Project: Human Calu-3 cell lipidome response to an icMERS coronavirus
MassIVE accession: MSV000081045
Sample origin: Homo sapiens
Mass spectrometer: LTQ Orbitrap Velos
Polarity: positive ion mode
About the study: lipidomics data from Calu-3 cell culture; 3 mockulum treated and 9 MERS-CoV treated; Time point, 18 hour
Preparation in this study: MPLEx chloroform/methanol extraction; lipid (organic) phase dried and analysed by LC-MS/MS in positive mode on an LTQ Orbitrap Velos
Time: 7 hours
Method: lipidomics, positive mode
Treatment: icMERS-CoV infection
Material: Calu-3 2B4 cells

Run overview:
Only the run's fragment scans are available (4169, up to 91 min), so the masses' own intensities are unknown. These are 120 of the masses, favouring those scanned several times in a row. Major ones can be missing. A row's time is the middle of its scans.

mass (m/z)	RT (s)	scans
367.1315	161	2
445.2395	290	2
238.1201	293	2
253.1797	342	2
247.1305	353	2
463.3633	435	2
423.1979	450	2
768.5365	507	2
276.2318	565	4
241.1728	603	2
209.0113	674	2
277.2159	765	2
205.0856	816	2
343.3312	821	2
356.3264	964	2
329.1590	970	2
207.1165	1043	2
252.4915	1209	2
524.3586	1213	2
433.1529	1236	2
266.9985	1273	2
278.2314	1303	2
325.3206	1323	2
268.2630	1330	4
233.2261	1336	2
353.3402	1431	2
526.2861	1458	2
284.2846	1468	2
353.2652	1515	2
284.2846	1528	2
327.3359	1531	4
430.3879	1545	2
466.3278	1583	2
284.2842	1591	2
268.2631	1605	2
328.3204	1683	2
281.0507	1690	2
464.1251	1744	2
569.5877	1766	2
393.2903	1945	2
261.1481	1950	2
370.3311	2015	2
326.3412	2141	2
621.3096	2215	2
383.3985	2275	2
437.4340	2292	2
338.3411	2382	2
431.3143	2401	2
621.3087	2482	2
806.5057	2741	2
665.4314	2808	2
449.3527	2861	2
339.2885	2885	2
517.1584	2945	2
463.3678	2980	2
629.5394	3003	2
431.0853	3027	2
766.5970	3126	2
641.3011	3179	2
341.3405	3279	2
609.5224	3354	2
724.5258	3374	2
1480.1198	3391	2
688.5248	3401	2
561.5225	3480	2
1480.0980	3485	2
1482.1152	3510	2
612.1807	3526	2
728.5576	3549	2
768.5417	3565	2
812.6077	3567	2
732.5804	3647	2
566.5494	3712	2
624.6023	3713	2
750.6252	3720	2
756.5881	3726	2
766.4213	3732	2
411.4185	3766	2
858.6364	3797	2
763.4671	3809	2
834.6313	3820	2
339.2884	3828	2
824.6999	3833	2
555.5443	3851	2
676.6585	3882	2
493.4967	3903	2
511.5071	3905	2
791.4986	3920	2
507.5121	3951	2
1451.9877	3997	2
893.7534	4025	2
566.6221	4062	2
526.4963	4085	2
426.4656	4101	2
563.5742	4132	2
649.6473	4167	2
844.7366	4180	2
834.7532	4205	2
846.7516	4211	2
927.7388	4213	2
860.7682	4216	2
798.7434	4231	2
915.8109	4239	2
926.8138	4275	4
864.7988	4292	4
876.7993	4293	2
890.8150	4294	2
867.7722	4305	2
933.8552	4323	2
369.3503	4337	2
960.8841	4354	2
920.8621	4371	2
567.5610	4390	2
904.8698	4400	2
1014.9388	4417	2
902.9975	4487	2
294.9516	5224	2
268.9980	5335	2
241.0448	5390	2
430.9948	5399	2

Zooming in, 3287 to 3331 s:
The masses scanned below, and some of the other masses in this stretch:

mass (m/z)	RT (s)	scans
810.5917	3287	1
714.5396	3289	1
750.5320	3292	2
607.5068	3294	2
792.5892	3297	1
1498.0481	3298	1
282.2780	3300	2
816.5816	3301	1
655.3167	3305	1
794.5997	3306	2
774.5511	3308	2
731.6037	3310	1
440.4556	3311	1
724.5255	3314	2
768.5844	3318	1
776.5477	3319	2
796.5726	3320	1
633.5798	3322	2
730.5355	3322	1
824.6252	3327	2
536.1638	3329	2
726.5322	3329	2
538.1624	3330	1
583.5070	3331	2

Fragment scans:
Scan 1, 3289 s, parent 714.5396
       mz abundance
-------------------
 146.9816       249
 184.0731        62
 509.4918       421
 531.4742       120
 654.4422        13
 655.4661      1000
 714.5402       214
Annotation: Probably PC O-30:0, C38H78NO7P, as [M+Na]+. Confidence 0.89.
Peaks:
- m/z 714.5402 C38H78NNaO7P+ (precursor)
- m/z 655.4661 C35H69NaO7P+ (loss of C3H9N)
- m/z 509.4918 C33H65O3+
- m/z 146.9816 C2H5NaO4P+

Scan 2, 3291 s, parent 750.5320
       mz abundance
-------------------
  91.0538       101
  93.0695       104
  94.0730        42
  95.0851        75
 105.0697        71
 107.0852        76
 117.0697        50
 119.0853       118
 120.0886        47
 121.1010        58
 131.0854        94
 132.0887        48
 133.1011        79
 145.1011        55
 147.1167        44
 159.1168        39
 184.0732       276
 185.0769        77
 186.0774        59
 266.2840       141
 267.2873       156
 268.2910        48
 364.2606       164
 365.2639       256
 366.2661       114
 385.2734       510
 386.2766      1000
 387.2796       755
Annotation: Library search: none. Formula: undetermined. Fragments with one fitting formula: 145.1011 C11H13+, 133.1011 C10H13+, 131.0854 C10H11+, 121.1010 C9H13+, 119.0853 C9H11+, 117.0697 C9H9+, 107.0852 C8H11+, 105.0697 C8H9+, 95.0851 C7H11+, 93.0695 C7H9+, 91.0538 C7H7+.

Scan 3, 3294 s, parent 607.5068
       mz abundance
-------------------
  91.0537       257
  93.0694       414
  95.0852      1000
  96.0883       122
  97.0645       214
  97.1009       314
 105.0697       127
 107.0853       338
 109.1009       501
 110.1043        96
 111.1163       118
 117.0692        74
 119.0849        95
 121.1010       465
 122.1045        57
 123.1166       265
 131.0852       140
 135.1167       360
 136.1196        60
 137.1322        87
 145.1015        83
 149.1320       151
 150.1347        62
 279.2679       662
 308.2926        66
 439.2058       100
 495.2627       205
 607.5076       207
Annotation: Ion formula probably C41H67O3+.
Peaks:
- m/z 607.5076 C41H67O3+ (precursor)
- m/z 279.2679 C19H35O+
- m/z 149.1320 C11H17+
- m/z 145.1015 C11H13+
- m/z 137.1322 C10H17+
- m/z 135.1167 C10H15+
- m/z 131.0852 C10H11+
- m/z 123.1166 C9H15+
- m/z 121.1010 C9H13+
- m/z 119.0849 C9H11+
- m/z 117.0692 C9H9+
- m/z 111.1163 C8H15+
- m/z 109.1009 C8H13+
- m/z 107.0853 C8H11+
- m/z 105.0697 C8H9+
- m/z 97.1009 C7H13+
- m/z 97.0645 C6H9O+
- m/z 95.0852 C7H11+
- m/z 93.0694 C7H9+
- m/z 91.0537 C7H7+

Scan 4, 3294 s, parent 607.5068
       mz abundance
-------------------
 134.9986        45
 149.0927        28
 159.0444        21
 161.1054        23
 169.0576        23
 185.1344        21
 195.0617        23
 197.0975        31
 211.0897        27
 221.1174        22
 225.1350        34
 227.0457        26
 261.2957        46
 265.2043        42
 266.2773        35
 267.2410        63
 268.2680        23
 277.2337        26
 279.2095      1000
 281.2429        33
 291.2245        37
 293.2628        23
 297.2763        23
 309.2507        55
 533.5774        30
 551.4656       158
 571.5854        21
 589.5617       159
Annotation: Ion formula probably C41H67O3+. Confidence 0.55.
Peaks:
- m/z 279.2095 C21H27+

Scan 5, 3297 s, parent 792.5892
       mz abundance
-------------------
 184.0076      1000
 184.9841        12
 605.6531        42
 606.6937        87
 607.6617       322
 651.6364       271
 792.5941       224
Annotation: Tentatively the lipid PC 38:4 (C46H84NO8P, [M+H-H2O]+). This scan alone may not settle the call. Confidence 0.66.

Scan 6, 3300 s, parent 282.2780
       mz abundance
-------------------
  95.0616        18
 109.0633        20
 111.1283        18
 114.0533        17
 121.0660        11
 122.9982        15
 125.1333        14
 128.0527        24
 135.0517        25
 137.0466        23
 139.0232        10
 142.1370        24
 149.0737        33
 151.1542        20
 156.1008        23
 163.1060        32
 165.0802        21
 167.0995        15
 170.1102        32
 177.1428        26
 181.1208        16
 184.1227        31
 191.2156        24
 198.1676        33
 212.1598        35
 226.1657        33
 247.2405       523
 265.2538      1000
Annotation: Ion formula probably C18H36NO+.

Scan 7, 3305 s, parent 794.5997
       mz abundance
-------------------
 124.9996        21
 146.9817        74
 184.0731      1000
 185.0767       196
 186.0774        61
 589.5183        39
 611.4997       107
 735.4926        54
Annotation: Ion formula probably C46H85NO7P+. Confidence 0.63. Likely class: Glycerophospholipids.
Peaks:
- m/z 184.0731 C5H15NO4P+

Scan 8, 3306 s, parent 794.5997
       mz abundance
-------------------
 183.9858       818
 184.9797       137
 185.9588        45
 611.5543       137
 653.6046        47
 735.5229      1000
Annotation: Ion formula probably C46H83NO7P+. What was isolated is the M+2 isotope of that ion.

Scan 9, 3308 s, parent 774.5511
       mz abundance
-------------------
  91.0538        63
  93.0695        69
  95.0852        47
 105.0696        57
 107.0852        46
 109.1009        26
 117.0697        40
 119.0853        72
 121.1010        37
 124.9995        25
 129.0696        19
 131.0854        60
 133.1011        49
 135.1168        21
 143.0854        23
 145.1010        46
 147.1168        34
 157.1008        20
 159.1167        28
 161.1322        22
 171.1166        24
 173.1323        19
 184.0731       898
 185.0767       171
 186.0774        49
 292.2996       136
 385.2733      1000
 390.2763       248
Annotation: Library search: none. Formula: undetermined. Fragments with one fitting formula: 131.0854 C10H11+, 119.0853 C9H11+, 105.0696 C8H9+, 93.0695 C7H9+, 91.0538 C7H7+.

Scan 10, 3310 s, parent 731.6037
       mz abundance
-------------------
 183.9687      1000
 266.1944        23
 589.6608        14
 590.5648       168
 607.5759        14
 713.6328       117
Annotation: Ion formula probably C41H84N2O6P+. This scan alone may not settle the call.

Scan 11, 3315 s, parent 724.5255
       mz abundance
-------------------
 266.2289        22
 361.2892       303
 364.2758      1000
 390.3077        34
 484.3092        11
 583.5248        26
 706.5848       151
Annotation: Tentatively the lipid PE 36:3 (C41H76NO8P, [M+H-H2O]+). This scan alone may not settle the call. Confidence 0.67.
Peaks:
- m/z 361.2892 C27H37+

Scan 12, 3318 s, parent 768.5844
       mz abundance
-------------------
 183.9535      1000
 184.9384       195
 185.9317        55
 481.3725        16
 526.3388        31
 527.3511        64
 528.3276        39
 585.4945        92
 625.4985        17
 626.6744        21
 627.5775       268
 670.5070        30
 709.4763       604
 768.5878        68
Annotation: Ion formula probably C44H83NO7P+. This scan alone may not settle the call. Some main peaks are unassigned, so the spectrum may be mixed.

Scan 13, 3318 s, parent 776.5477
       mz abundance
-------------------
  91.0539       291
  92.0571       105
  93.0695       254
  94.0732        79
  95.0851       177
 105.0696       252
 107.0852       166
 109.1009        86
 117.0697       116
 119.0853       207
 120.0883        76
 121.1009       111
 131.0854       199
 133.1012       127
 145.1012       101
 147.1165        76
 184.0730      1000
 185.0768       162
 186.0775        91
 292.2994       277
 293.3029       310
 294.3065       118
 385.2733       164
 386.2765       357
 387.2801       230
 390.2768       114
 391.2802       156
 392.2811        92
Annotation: Ion formula probably C45H77NO7P+. What was isolated is the M+2 isotope of that ion. Confidence 0.76.

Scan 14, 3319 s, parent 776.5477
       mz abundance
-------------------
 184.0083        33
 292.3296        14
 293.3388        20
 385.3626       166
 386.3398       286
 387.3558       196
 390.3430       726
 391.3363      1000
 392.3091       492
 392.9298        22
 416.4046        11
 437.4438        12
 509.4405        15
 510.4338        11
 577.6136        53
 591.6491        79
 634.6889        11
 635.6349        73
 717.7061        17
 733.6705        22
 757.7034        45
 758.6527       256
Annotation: Ion formula probably C45H77NO7P+. What was isolated is the M+2 isotope of that ion.

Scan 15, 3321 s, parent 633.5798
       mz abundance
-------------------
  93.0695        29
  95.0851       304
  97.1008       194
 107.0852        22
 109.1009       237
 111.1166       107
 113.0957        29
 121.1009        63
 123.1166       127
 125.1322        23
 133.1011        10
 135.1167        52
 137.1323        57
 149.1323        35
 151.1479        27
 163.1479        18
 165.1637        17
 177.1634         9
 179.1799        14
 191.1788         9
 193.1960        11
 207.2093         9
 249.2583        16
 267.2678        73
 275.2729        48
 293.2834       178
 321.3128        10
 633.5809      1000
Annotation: Ion formula probably C41H77O4+. Confidence 0.81.
Peaks:
- m/z 633.5809 C41H77O4+ (precursor)
- m/z 293.2834 C20H37O+
- m/z 275.2729 C20H35+
- m/z 267.2678 C18H35O+
- m/z 249.2583 C18H33+
- m/z 179.1799 C13H23+
- m/z 165.1637 C12H21+
- m/z 163.1479 C12H19+
- m/z 151.1479 C11H19+
- m/z 149.1323 C11H17+
- m/z 137.1323 C10H17+
- m/z 135.1167 C10H15+
- m/z 125.1322 C9H17+
- m/z 123.1166 C9H15+
- m/z 121.1009 C9H13+
- m/z 113.0957 C7H13O+
- m/z 111.1166 C8H15+
- m/z 109.1009 C8H13+
- m/z 107.0852 C8H11+
- m/z 97.1008 C7H13+
- m/z 95.0851 C7H11+
- m/z 93.0695 C7H9+

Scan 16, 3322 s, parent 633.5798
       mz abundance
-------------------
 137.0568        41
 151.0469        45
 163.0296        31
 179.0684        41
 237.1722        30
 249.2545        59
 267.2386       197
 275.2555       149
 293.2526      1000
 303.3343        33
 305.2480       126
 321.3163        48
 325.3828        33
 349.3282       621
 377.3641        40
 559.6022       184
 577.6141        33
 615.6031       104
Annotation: Ion formula probably C41H77O4+. This scan alone may not settle the call.

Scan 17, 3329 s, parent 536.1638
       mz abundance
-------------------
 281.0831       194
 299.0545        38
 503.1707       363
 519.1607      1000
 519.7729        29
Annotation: Likely siloxane background ion. This scan alone may not settle the call. Confidence 0.93.

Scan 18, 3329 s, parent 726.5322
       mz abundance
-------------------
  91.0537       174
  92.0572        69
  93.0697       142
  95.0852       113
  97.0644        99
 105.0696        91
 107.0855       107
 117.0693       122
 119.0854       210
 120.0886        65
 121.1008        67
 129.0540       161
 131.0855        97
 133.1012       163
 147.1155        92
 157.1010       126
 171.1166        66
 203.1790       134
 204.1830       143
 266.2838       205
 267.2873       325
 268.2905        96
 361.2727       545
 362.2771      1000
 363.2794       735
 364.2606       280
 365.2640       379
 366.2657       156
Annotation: Ion formula probably C41H75NO7P+. What was isolated is the M+2 isotope of that ion. Confidence 0.71.

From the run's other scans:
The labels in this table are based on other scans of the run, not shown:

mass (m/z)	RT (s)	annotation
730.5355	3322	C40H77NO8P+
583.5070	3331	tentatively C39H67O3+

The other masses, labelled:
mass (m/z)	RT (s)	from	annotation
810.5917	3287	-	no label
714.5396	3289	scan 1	likely PC O-30:0, C38H78NO7P [M+Na]+
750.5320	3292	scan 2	no label
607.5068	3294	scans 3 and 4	tentatively C41H67O3+
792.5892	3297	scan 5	tentatively PC 38:4, C46H84NO8P [M+H-H2O]+
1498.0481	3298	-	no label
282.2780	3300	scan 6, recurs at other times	tentatively C18H36NO+ (perhaps background, or a peak's tail)
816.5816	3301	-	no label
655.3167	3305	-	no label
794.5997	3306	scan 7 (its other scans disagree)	tentatively C46H85NO7P+
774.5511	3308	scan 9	no label
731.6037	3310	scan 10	tentatively C41H84N2O6P+
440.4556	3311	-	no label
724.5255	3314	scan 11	tentatively PE 36:3, C41H76NO8P [M+H-H2O]+
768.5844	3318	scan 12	tentatively C44H83NO7P+ (the spectrum may be mixed)
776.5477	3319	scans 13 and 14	perhaps an isotope peak of C45H77NO7P+
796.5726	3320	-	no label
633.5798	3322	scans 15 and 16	tentatively C41H77O4+
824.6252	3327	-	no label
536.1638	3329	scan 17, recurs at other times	probably a siloxane background ion (perhaps background, or a peak's tail)
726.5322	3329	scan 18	perhaps an isotope peak of C41H75NO7P+
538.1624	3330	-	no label